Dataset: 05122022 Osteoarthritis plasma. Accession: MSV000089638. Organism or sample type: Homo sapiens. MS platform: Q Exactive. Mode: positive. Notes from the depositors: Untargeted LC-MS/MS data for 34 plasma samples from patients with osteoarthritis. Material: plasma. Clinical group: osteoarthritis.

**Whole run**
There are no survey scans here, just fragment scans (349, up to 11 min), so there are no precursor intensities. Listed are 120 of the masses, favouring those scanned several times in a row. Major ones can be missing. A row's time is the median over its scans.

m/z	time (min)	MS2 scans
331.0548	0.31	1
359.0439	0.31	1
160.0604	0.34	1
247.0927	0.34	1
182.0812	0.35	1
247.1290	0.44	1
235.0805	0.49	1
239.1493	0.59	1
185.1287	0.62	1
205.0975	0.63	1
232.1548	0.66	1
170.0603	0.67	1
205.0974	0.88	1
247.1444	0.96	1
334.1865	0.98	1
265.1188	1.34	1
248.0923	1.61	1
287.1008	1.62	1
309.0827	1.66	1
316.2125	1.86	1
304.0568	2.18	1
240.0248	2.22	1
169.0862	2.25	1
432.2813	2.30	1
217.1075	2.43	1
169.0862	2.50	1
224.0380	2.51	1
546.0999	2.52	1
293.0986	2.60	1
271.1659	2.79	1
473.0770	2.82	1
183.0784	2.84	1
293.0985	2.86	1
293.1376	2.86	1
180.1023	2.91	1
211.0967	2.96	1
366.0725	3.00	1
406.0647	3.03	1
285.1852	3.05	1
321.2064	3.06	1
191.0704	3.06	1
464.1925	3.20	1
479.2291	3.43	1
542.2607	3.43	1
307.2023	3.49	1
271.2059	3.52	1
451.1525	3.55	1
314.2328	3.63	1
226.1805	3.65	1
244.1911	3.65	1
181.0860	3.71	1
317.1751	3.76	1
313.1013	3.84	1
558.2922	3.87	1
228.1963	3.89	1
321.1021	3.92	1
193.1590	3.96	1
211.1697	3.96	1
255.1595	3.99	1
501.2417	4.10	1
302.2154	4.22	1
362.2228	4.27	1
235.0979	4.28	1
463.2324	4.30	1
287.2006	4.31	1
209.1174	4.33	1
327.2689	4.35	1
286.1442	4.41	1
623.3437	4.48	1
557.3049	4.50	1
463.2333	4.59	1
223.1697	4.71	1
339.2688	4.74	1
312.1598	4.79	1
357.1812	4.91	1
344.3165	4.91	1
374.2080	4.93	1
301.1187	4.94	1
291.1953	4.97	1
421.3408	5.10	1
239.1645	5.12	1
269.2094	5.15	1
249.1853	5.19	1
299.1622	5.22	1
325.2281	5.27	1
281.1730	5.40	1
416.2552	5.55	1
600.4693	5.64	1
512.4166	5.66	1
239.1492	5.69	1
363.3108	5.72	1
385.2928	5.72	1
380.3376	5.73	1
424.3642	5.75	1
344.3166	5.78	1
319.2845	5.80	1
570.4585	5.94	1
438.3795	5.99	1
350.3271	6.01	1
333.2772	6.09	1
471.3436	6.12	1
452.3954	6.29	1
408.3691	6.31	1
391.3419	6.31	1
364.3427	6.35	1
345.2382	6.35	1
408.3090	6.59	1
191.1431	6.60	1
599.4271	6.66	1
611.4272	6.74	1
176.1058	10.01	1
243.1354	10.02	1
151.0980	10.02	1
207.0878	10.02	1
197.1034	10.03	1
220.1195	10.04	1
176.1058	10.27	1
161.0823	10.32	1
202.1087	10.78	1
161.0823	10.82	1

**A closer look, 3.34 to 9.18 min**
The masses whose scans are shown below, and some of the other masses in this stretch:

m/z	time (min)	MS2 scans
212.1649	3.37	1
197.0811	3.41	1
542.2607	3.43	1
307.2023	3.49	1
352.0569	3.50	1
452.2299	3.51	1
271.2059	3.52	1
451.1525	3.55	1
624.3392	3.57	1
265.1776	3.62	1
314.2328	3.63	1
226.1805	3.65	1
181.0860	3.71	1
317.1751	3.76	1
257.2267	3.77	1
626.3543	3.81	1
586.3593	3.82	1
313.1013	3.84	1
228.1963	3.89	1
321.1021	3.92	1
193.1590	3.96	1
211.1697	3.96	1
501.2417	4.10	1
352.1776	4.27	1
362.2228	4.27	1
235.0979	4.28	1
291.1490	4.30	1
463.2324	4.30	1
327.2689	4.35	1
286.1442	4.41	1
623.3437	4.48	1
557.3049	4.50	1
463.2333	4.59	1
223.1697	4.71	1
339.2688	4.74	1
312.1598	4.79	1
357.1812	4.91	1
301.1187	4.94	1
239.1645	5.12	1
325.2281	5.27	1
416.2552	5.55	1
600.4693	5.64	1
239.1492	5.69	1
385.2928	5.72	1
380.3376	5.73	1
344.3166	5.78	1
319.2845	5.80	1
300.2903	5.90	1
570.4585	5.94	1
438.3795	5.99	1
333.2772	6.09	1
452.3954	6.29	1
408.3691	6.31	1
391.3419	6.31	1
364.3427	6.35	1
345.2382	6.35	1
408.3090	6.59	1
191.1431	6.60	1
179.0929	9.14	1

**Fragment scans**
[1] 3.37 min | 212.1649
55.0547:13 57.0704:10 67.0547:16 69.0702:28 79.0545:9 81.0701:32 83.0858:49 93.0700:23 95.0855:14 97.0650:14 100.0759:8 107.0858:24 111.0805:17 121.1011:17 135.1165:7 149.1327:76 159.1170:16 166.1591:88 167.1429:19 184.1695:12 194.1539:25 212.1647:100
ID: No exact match. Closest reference: Dodecanedioic acid, O=C(O)CCCCCCCCCCC(=O)O ([M+H-H2O]+ 213.1485), shifted by -0.9840 (+HN -O). 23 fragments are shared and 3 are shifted. That gives C12H22NO2+. Treat the relationship as a lead only.
Peak assignments: 212.1647: precursor; 167.1429: C11H19O+ (loss of CH3NO); 166.1591: C11H20N+ (loss of CH2O2); 159.1170: C12H15+ (loss of 2 H2O + NH3); 149.1327: C11H17+ (loss of CH5NO2); 135.1165: C10H15+ (loss of C2H7NO2); 121.1011: C9H13+ (loss of C3H9NO2); 111.0805: C7H11O+; 107.0858: C8H11+; 97.0650: C6H9O+; 95.0855: C7H11+; 93.0700: C7H9+; 83.0858: C6H11+; 81.0701: C6H9+; 79.0545: C6H7+; 69.0702: C5H9+; 67.0547: C5H7+; 57.0704: C4H9+; 55.0547: C4H7+

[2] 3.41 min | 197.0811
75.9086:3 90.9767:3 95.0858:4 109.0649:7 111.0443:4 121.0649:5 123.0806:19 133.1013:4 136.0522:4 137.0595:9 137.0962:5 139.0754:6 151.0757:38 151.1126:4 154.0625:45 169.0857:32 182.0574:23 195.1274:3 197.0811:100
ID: Likely formula C10H12O4 ([M+H]+, ion C10H13O4+). Confidence 0.96.
Peak assignments: 197.0811: precursor; 182.0574: C9H10O4+•; 169.0857: C9H13O3+ (loss of CO); 154.0625: C8H10O3+•; 151.0757: C9H11O2+ (loss of CH2O2); 139.0754: C8H11O2+ (loss of C2H2O2); 137.0595: C8H9O2+ (loss of C2H4O2); 123.0806: C8H11O+ (loss of C2H2O3); 121.0649: C8H9O+ (loss of C2H4O3); 111.0443: C6H7O2+ (loss of C4H6O2); 109.0649: C7H9O+ (loss of C3H4O3); 95.0858: C7H11+
Chance of each structure for C10H12O4 [M+H]+: 2,6-dimethoxy-3,5-dimethylcyclohexa-2,5-diene-1,4-dione, COC1=C(C)C(=O)C(C)=C(OC)C1=O, p=0.07; Aurantiogliocladin, COC1=C(OC)C(=O)C(C)=C(C)C1=O, p=0.05; 4,5-dimethoxy-3,6-dimethylcyclohexa-3,5-diene-1,2-dione, COC1=C(C)C(=O)C(=O)C(C)=C1OC, p=0.04; other, p=0.84

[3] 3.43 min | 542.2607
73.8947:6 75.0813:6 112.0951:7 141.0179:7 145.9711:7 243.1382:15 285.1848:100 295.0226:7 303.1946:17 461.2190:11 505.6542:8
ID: Ion formula probably C26H40NO11+. Confidence 0.60.
Peak assignments: 461.2190: C25H33O8+; 285.1848: C19H25O2+; 243.1382: C16H19O2+; 141.0179: C6H5O4+; 75.0813: C4H11O+

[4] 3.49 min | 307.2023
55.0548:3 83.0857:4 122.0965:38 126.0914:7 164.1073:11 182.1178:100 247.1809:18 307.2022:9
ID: Ion formula probably C17H27N2O3+. Confidence 0.51.
Peak assignments: 307.2022: precursor; 247.1809: C15H23N2O+ (loss of C2H4O2); 182.1178: C10H16NO2+; 164.1073: C10H14NO+; 126.0914: C7H12NO+; 122.0965: C8H12N+

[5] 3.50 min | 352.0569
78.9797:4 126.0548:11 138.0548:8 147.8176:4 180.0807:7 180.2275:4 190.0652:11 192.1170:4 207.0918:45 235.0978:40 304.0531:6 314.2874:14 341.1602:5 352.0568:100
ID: Neutral losses: CH4S to 304.0531. Fragments with one fitting formula: 138.0548 C7H8NO2+, 126.0548 C6H8NO2+. No formula scored well. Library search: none.

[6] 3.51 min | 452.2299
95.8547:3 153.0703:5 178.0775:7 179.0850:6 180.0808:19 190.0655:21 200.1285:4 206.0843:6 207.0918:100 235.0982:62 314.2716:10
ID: [M+H]+ of Valeryl-4-hydroxyvalsartan (C24H29N5O4); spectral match. CC(O)CCC(=O)N(Cc1ccc(-c2ccccc2-c2nn[nH]n2)cc1)C(C(=O)O)C(C)C. (Organic acids and derivatives > Carboxylic acids and derivatives).
Peak assignments: 235.0982: C14H11N4+ (*Cc1ccc(-c2ccccc2-c2nn[nH]n2)cc1); 207.0918: C14H11N2+; 200.1285: C10H18NO3+; 190.0655: C14H8N+; 180.0808: C13H10N+; 179.0850: C14H11+; 153.0703: C12H9+

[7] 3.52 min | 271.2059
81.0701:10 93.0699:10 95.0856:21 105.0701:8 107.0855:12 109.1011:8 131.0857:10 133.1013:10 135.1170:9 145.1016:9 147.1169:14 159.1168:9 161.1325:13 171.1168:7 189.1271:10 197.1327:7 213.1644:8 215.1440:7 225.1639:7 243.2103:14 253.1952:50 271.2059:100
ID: Composition C19H27O+; not identified further. Confidence 1.00. Likely class: Steroids and steroid derivatives.
Peak assignments: 271.2059: precursor; 253.1952: C19H25+ (loss of H2O); 243.2103: C18H27+ (loss of CO); 225.1639: C17H21+ (loss of C2H6O); 215.1440: C15H19O+ (loss of C4H8); 213.1644: C16H21+ (loss of C3H6O); 197.1327: C15H17+ (loss of C4H10O); 189.1271: C13H17O+ (loss of C6H10); 171.1168: C13H15+; 161.1325: C12H17+; 159.1168: C12H15+; 147.1169: C11H15+; 145.1016: C11H13+; 135.1170: C10H15+; 133.1013: C10H13+; 131.0857: C10H11+; 109.1011: C8H13+; 107.0855: C8H11+; 105.0701: C8H9+; 95.0856: C7H11+; 93.0699: C7H9+; 81.0701: C6H9+

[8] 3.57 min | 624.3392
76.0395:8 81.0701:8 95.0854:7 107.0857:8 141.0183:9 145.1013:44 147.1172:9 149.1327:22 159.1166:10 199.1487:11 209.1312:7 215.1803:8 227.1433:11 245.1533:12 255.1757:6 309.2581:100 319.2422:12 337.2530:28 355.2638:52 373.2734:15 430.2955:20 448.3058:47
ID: Likely formula C32H49NO11 ([M+H]+, ion C32H50NO11+). Confidence 0.92. Likely class: Steroids and steroid derivatives.
Peak assignments: 448.3058: C26H42NO5+; 430.2955: C26H40NO4+; 373.2734: C24H37O3+; 355.2638: C24H35O2+; 337.2530: C24H33O+; 319.2422: C24H31+; 309.2581: C23H33+; 245.1533: C16H21O2+; 227.1433: C16H19O+; 215.1803: C16H23+; 199.1487: C15H19+; 159.1166: C12H15+; 149.1327: C11H17+; 147.1172: C11H15+; 145.1013: C11H13+; 141.0183: C6H5O4+; 107.0857: C8H11+; 95.0854: C7H11+; 81.0701: C6H9+; 76.0395: C2H6NO2+

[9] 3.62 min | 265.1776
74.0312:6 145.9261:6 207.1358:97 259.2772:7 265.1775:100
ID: Ion formula probably C14H26NaO3+. Confidence 0.87.
Peak assignments: 265.1775: precursor; 207.1358: C11H20NaO2+ (loss of C3H6O)

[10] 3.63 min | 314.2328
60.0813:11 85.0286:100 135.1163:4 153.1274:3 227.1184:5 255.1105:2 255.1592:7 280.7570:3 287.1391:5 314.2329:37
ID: Lipid CAR 10:1 (C17H32NO4, [M]+), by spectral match. Compound class: acylcarnitine.
Peak assignments: 314.2329: precursor; 255.1592: C14H23O4+ (loss of C3H9N); 153.1274: C10H17O+; 135.1163: C10H15+; 85.0286: C4H5O2+; 60.0813: C3H10N+

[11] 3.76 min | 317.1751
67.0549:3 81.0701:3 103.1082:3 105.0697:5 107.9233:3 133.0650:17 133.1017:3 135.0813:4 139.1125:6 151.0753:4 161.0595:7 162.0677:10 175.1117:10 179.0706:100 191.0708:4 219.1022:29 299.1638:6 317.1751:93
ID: Likely formula C19H24O4 ([M+H]+, ion C19H25O4+). Confidence 0.84.
Peak assignments: 317.1751: precursor; 299.1638: C19H23O3+ (loss of H2O); 219.1022: C13H15O3+ (loss of C6H10O); 191.0708: C11H11O3+; 179.0706: C10H11O3+; 175.1117: C12H15O+; 162.0677: C10H10O2+•; 161.0595: C10H9O2+; 151.0753: C9H11O2+; 139.1125: C9H15O+; 133.0650: C9H9O+; 105.0697: C8H9+

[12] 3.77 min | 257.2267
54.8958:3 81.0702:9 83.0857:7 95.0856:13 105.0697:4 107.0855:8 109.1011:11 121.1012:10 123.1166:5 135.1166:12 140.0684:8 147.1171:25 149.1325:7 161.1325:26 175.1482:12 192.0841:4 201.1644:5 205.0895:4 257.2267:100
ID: Composition C19H29+; not identified further. Confidence 1.00.
Peak assignments: 257.2267: precursor; 201.1644: C15H21+ (loss of C4H8); 175.1482: C13H19+ (loss of C6H10); 161.1325: C12H17+ (loss of C7H12); 149.1325: C11H17+; 147.1171: C11H15+; 135.1166: C10H15+; 123.1166: C9H15+; 121.1012: C9H13+; 109.1011: C8H13+; 107.0855: C8H11+; 105.0697: C8H9+; 95.0856: C7H11+; 83.0857: C6H11+; 81.0702: C6H9+
Chance of each structure: Androstane-3,17-diol, CC12CCC3C(CCC4CC(O)CCC43C)C1CCC2O as [M+H-2H2O]+, p=0.16; CC12CCCC1C1CC=C3CC(O)CCC3(C)C1CC2 as [M+H-H2O]+, p=0.09; CC12CCCC=C1CCC1C2CCC2(C)C(O)CCC12 as [M+H-H2O]+, p=0.09; other, p=0.66

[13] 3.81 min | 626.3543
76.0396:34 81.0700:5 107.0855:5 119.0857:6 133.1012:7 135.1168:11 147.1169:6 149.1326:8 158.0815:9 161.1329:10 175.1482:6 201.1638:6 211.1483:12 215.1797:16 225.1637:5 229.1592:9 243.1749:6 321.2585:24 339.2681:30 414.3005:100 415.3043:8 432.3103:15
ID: Likely formula C32H51NO11 ([M+H]+, ion C32H52NO11+). Confidence 0.97. Likely class: Steroids and steroid derivatives.
Peak assignments: 432.3103: C26H42NO4+; 414.3005: C26H40NO3+; 339.2681: C24H35O+; 321.2585: C24H33+; 243.1749: C17H23O+; 229.1592: C16H21O+; 225.1637: C17H21+; 215.1797: C16H23+; 211.1483: C16H19+; 201.1638: C15H21+; 175.1482: C13H19+; 161.1329: C12H17+; 158.0815: C7H12NO3+; 149.1326: C11H17+; 147.1169: C11H15+; 135.1168: C10H15+; 133.1012: C10H13+; 119.0857: C9H11+; 107.0855: C8H11+; 81.0700: C6H9+; 76.0396: C2H6NO2+
Chance of each structure for C32H51NO11 [M+H]+: Glycochenodeoxycholic acid 3-glucuronide, CC(CCC(=O)NCC(=O)O)C1CCC2C3C(O)CC4CC(OC5OC(C(=O)O)C(O)C(O)C5O)CCC4(C)C3CCC12C, p=0.17; CC(CCC(=O)NCC(=O)O)C1CCC2C3CCC4CC(OC5OC(C(=O)O)C(O)C(O)C5O)CCC4(C)C3CC(O)C12C (in silico), p=0.12; other, p=0.71

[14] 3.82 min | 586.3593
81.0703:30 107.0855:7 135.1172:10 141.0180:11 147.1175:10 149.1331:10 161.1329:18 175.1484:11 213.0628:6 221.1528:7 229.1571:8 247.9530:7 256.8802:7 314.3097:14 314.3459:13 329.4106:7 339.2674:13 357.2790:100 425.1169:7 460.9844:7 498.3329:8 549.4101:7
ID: [M+NH4]+ of C30H48O10; a weak lead is hyodeoxycholate 6-O-(beta-glucuronate), CC(CCC(=O)O)C1CCC2C3CC(OC4OC(C(=O)O)C(O)C(O)C4O)C4CC(O)CCC4(C)C3CCC12C or something close to it. Confidence 0.52. Likely class: Steroids and steroid derivatives.
Peak assignments: 357.2790: C24H37O2+; 175.1484: C13H19+; 161.1329: C12H17+; 149.1331: C11H17+; 147.1175: C11H15+; 141.0180: C6H5O4+; 135.1172: C10H15+; 107.0855: C8H11+; 81.0703: C6H9+
Chance of each structure for C30H48O10 [M+NH4]+: hyodeoxycholate 6-O-(beta-glucuronate), CC(CCC(=O)O)C1CCC2C3CC(OC4OC(C(=O)O)C(O)C(O)C4O)C4CC(O)CCC4(C)C3CCC12C, p=0.23; chenodeoxycholoyl-24-O-(beta-glucuronate), CC(CCC(=O)OC1OC(C(=O)O)C(O)C(O)C1O)C1CCC2C3C(O)CC4CC(O)CCC4(C)C3CCC12C, p=0.10; hyodeoxycholoyl-24-O-(beta-glucuronate), CC(CCC(=O)OC1OC(C(=O)O)C(O)C(O)C1O)C1CCC2C3CC(O)C4CC(O)CCC4(C)C3CCC12C, p=0.06; deoxycholic acid 3-glucuronide, CC(CCC(=O)O)C1CCC2C3CCC4CC(OC5OC(C(=O)O)C(O)C(O)C5O)CCC4(C)C3CC(O)C12C, p=0.06; other, p=0.55

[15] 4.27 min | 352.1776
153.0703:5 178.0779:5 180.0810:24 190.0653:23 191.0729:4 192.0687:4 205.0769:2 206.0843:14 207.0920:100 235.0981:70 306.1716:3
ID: [M+H]+ of C19H21N5O2, probably CC(C)C(NCc1ccc(-c2ccccc2-c2nn[nH]n2)cc1)C(=O)O. Confidence 0.74. Likely class: Carboxylic acids and derivatives.
Peak assignments: 235.0981: C14H11N4+ (*Cc1ccc(-c2ccccc2-c2nn[nH]n2)cc1); 207.0920: C14H11N2+; 206.0843: C14H10N2+•; 190.0653: C14H8N+; 180.0810: C13H10N+; 153.0703: C12H9+
Chance of each structure for C19H21N5O2 [M+H]+: CC(C)C(NCc1ccc(-c2ccccc2-c2nn[nH]n2)cc1)C(=O)O, p=0.74; other, p=0.26

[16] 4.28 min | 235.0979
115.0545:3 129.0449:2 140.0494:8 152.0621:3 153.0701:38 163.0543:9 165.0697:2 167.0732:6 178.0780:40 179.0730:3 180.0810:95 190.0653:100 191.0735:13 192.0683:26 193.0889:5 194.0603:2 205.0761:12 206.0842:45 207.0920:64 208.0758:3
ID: Likely formula C14H10N4 ([M+H]+, ion C14H11N4+).

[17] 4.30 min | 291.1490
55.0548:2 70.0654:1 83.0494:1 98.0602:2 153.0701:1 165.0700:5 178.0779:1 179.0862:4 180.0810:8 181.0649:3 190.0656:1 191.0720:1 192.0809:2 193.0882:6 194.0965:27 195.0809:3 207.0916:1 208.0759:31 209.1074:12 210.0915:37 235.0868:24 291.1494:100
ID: Neutral losses: C4H8 to 235.0868. Fragments with one fitting formula: 98.0602 C5H8NO+, 55.0548 C4H7+. Tentative formulas, best first: C19H19N2O+ 0.41; C11H23N4O3S+ 0.09. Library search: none.

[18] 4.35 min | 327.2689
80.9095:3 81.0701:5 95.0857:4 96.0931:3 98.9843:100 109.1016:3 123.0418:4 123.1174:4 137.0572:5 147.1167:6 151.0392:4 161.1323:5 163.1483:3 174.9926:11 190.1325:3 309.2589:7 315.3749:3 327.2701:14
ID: Fragments with one fitting formula: 147.1167 C11H15+, 81.0701 C6H9+. No formula scored well. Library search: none.

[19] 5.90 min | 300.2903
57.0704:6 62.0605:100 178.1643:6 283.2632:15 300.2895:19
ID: Likely Palmitoylethanolamide, CCCCCCCCCCCCCCCC(=O)NCCO or a close isomer (C18H37NO2, [M+H]+). Confidence 0.75.
Peak assignments: 300.2895: precursor; 283.2632: C18H35O2+ (loss of NH3); 62.0605: C2H8NO+; 57.0704: C4H9+
Chance of each structure for C18H37NO2 [M+H]+: Palmitoylethanolamide, CCCCCCCCCCCCCCCC(=O)NCCO, p=0.21; other, p=0.79

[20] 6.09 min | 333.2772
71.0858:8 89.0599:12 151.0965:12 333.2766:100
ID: Ion formula probably C20H38NaO2+. Confidence 0.51.
Peak assignments: 333.2766: precursor; 71.0858: C5H11+

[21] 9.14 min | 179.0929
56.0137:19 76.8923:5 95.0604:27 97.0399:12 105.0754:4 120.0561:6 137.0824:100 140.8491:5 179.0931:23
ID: Likely formula C8H10N4O ([M+H]+, ion C8H11N4O+). Confidence 0.87.
Peak assignments: 179.0931: precursor; 137.0824: C6H9N4+ (loss of C2H2O); 120.0561: C6H6N3+ (loss of C2H5NO); 97.0399: C4H5N2O+ (loss of C4H6N2); 95.0604: C5H7N2+ (loss of C3H4N2O); 56.0137: C2H2NO+

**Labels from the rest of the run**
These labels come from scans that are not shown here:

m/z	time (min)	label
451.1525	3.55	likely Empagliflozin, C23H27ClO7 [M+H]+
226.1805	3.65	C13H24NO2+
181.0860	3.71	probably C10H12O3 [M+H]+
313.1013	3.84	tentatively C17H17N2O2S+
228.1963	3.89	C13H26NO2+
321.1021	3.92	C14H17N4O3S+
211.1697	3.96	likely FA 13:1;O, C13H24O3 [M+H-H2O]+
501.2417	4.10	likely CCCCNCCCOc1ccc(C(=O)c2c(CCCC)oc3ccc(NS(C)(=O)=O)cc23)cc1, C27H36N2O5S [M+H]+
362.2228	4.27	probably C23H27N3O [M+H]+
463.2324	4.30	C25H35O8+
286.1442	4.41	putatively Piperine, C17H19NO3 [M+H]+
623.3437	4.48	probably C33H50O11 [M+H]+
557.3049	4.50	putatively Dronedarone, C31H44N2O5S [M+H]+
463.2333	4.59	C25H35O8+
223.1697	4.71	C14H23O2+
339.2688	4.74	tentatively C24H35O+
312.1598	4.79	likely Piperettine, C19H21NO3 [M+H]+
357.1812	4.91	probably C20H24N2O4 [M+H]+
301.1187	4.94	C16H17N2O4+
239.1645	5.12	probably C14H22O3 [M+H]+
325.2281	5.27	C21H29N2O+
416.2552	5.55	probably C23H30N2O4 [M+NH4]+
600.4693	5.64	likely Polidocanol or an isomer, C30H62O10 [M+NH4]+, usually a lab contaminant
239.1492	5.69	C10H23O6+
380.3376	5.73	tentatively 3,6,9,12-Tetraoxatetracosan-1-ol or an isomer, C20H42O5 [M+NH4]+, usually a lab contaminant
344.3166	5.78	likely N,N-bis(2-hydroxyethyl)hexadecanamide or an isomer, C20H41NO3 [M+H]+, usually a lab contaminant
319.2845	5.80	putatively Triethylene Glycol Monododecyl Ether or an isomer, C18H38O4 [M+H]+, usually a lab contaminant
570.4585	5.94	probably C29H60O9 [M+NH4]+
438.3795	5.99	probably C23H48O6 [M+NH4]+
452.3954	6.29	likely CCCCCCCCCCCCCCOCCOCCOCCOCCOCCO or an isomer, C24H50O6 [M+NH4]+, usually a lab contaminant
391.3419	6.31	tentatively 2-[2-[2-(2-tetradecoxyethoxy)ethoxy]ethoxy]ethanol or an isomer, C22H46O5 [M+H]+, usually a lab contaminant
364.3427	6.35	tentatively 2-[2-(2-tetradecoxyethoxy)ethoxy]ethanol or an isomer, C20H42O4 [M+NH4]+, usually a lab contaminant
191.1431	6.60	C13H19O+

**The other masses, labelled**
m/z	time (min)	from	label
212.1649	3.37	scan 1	C12H22NO2+
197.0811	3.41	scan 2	probably C10H12O4 [M+H]+
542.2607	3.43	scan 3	tentatively C26H40NO11+
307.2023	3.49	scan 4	tentatively C17H27N2O3+
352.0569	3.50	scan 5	no label
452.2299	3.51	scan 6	putatively Valeryl-4-hydroxyvalsartan, C24H29N5O4 [M+H]+
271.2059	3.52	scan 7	C19H27O+
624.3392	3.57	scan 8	probably C32H49NO11 [M+H]+
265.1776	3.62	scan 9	tentatively C14H26NaO3+
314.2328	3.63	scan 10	putatively CAR 10:1, C17H32NO4 [M]+
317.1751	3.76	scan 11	probably C19H24O4 [M+H]+
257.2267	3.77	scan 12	C19H29+
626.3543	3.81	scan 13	probably C32H51NO11 [M+H]+
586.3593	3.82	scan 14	tentatively hyodeoxycholate 6-O-(beta-glucuronate) or an isomer, C30H48O10 [M+NH4]+
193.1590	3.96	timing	probably [M+H-2H2O]+ of the molecule that gives 211.1697 (likely FA 13:1;O)
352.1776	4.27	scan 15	likely CC(C)C(NCc1ccc(-c2ccccc2-c2nn[nH]n2)cc1)C(=O)O, C19H21N5O2 [M+H]+
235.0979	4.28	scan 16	probably C14H10N4 [M+H]+
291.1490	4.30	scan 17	no label
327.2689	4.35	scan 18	no label
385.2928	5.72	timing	probably [M+Na]+ of the molecule that gives 380.3376 (tentatively 3,6,9,12-Tetraoxatetracosan-1-ol or an isomer), usually a lab contaminant
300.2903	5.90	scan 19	likely Palmitoylethanolamide or an isomer, C18H37NO2 [M+H]+
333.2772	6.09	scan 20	tentatively C20H38NaO2+
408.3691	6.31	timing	probably [M+NH4]+ of the molecule that gives 391.3419 (C22H46O5), usually a lab contaminant
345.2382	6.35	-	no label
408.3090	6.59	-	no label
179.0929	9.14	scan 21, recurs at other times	probably C8H10N4O [M+H]+ (perhaps background, or a peak's tail)

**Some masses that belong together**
- At 3.96 min, 2 masses probably come from one molecule, likely FA 13:1;O (C13H24O3): 211.1697 [M+H-H2O]+ and 193.1590 [M+H-2H2O]+.
- At 5.73 min, 2 masses probably come from one molecule, tentatively 3,6,9,12-Tetraoxatetracosan-1-ol or an isomer (C20H42O5), usually a lab contaminant: 380.3376 [M+NH4]+ and 385.2928 [M+Na]+.
- At 6.31 min, 2 masses probably come from one molecule, tentatively 2-[2-[2-(2-tetradecoxyethoxy)ethoxy]ethoxy]ethanol or an isomer (C22H46O5), usually a lab contaminant: 391.3419 [M+H]+ and 408.3691 [M+NH4]+.